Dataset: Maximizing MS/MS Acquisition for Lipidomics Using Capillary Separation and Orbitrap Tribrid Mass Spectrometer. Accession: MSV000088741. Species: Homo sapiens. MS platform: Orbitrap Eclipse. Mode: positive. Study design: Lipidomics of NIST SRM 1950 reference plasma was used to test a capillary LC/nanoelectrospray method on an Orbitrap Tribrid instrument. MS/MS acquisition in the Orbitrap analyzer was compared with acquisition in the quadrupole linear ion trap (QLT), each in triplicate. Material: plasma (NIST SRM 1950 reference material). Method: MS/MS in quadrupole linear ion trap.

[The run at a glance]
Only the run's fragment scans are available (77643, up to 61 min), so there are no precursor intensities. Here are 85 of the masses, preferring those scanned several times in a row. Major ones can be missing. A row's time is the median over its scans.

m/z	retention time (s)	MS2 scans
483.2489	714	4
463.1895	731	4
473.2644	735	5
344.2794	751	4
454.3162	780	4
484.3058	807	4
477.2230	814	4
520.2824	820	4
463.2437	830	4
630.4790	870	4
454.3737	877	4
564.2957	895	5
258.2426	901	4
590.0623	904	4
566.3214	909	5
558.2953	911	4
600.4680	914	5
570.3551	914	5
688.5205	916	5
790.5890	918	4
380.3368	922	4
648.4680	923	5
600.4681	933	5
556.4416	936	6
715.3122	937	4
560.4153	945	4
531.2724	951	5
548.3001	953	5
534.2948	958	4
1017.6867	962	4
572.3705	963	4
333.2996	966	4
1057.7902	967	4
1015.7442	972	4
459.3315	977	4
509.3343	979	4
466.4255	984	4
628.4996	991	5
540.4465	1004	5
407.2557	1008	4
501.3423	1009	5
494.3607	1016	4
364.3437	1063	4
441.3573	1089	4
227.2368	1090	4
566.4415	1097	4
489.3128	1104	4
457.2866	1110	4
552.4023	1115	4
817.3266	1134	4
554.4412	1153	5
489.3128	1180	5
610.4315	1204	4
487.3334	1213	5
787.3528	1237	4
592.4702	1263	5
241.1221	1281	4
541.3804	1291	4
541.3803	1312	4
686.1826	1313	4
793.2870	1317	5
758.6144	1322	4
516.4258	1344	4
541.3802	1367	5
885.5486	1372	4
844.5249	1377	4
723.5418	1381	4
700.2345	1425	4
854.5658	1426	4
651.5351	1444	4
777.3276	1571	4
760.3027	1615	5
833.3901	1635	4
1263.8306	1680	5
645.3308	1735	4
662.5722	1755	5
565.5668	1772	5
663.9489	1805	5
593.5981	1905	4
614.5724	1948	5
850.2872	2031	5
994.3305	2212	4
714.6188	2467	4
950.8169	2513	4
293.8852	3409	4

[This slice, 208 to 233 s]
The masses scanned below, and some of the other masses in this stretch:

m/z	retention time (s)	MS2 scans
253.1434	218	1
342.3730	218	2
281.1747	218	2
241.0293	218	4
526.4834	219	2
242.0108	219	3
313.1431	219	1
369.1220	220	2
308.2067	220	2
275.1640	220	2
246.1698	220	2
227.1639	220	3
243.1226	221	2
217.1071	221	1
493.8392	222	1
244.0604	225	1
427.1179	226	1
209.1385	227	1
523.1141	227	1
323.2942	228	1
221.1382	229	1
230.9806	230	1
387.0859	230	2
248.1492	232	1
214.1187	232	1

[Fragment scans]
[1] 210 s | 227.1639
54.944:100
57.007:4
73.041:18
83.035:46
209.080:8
The ion is C13H23O3+. This scan alone may not settle the call. Some main peaks are unassigned, so the spectrum may be mixed.

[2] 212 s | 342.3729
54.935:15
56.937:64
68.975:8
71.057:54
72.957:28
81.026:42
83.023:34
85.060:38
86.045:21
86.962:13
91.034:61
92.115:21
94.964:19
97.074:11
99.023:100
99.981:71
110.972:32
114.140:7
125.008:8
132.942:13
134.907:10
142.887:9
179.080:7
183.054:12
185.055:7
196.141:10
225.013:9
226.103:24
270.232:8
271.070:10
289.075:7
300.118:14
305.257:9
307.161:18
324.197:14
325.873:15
Tentative composition C22H48NO+. Some main peaks are unassigned, so the spectrum may be mixed.

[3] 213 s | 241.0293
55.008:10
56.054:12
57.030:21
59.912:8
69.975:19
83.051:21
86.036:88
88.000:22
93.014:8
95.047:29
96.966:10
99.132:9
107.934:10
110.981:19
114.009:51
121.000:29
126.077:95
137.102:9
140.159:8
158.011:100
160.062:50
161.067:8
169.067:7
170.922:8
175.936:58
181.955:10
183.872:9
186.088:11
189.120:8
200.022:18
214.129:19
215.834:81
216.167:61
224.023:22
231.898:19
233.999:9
Tentative composition C12H10NaO2S+. This ion alone may not settle the call. Some main peaks are unassigned, so the spectrum may be mixed.

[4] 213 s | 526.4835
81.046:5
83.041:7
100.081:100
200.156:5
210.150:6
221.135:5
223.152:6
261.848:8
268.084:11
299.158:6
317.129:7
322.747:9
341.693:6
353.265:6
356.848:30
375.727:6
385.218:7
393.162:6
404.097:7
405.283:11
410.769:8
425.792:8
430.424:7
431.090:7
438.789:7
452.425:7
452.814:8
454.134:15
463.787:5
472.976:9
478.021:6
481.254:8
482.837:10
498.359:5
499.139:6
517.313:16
Tentative composition C32H64NO4+. Some main peaks are unassigned, so the spectrum may be mixed.

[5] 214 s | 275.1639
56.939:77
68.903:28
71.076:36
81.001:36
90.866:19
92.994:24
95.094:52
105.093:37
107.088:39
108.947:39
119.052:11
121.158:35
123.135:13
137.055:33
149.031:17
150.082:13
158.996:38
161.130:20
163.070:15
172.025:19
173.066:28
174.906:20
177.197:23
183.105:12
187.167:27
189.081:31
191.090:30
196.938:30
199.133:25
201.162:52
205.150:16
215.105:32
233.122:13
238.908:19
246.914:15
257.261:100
Neutral losses: C2H2O3 to 201.162. No confident formula. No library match.

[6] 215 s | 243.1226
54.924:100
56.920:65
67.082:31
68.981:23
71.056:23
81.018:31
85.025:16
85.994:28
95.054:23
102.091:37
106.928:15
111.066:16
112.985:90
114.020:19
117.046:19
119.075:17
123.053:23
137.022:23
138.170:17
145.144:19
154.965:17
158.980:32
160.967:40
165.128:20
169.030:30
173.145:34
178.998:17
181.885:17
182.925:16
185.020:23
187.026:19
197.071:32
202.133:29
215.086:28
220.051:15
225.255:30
No confident formula. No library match.

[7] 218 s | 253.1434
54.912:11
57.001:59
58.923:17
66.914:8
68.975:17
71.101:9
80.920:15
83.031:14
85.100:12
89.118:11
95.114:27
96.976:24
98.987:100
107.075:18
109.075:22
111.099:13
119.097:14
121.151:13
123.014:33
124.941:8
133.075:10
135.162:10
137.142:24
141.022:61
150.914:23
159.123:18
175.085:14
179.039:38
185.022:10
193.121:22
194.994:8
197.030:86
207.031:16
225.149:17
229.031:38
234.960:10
Neutral losses: CO to 225.149, C2H4O2 to 193.121. No confident formula. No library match.

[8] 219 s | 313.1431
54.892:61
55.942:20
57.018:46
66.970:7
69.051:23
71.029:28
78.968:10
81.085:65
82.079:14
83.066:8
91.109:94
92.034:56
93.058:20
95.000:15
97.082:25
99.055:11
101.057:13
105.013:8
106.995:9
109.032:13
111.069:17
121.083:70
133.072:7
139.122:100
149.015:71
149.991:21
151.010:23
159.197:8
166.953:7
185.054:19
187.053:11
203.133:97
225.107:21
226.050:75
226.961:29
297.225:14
No confident formula. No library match.

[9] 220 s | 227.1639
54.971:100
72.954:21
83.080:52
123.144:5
The ion is C13H23O3+. This scan alone may not settle the call. Some main peaks are unassigned, so the spectrum may be mixed.

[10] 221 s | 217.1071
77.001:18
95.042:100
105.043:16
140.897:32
Tentative composition C10H17O5+. This ion alone may not settle the call. Some main peaks are unassigned, so the spectrum may be mixed.

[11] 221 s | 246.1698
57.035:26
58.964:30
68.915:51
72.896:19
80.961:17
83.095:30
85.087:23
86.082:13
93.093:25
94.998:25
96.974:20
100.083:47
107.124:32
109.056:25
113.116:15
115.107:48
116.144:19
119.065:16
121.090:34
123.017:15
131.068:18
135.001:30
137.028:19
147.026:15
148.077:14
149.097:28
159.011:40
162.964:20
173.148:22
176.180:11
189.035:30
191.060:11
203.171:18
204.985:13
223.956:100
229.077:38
Tentative composition C12H24NO4+. This scan alone may not settle the call. Some main peaks are unassigned, so the spectrum may be mixed.

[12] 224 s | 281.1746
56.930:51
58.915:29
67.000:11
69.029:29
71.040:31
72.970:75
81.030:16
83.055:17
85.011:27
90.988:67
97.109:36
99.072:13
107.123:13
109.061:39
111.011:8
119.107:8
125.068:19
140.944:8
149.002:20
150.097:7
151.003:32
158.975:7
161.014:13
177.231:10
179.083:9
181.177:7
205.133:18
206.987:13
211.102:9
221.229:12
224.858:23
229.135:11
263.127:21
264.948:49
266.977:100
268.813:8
Tentative composition C16H25O4+. Some main peaks are unassigned, so the spectrum may be mixed.

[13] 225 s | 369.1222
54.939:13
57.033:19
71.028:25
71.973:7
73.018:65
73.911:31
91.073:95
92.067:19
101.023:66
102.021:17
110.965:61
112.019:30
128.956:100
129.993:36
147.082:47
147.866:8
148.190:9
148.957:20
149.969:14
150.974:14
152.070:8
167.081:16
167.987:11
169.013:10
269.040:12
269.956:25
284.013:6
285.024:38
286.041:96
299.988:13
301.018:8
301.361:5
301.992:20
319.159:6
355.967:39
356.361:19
No confident formula. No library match.

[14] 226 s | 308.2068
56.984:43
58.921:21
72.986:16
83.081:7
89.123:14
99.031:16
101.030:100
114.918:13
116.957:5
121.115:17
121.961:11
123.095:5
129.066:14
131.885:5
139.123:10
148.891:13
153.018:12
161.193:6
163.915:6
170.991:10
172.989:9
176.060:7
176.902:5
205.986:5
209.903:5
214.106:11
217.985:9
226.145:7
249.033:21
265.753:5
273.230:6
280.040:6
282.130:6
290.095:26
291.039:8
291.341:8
No confident formula. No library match.

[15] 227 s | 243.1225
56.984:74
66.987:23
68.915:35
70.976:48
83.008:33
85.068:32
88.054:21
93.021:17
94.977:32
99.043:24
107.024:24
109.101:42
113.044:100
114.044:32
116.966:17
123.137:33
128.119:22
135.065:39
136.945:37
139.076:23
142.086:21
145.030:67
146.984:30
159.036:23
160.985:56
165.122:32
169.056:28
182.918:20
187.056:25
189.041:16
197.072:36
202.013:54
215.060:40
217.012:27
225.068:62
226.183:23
No confident formula. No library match.

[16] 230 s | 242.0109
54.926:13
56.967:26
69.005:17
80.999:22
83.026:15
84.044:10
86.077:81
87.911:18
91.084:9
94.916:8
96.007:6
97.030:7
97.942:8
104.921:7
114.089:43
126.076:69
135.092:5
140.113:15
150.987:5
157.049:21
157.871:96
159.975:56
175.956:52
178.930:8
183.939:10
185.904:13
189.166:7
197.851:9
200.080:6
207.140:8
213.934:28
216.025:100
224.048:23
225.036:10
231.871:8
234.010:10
No confident formula. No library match.

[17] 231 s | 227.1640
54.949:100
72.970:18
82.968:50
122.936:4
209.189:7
The ion is C13H23O3+. This scan alone may not settle the call. Some main peaks are unassigned, so the spectrum may be mixed.

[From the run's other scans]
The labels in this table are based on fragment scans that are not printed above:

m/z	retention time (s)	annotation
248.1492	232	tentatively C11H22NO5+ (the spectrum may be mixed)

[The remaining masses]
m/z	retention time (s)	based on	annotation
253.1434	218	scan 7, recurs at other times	unknown (perhaps background, or a peak's tail)
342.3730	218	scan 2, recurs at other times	tentatively C22H48NO+ (the spectrum may be mixed) (perhaps background, or a peak's tail)
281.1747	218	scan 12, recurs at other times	tentatively C16H25O4+ (the spectrum may be mixed) (perhaps background, or a peak's tail)
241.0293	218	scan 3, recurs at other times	tentatively C12H10NaO2S+ (the spectrum may be mixed) (perhaps background, or a peak's tail)
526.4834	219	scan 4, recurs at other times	tentatively C32H64NO4+ (the spectrum may be mixed) (perhaps background, or a peak's tail)
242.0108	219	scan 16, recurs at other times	unknown (perhaps background, or a peak's tail)
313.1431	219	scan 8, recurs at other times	unknown (perhaps background, or a peak's tail)
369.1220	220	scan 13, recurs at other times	unknown (perhaps background, or a peak's tail)
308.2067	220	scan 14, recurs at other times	unknown (perhaps background, or a peak's tail)
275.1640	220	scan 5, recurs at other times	unknown (perhaps background, or a peak's tail)
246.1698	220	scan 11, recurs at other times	tentatively C12H24NO4+ (the spectrum may be mixed) (perhaps background, or a peak's tail)
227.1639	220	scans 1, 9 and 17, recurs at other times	probably C13H23O3+ (the spectrum may be mixed) (perhaps background, or a peak's tail)
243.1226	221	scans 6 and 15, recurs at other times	unknown (perhaps background, or a peak's tail)
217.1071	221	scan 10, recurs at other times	tentatively C10H17O5+ (the spectrum may be mixed) (perhaps background, or a peak's tail)
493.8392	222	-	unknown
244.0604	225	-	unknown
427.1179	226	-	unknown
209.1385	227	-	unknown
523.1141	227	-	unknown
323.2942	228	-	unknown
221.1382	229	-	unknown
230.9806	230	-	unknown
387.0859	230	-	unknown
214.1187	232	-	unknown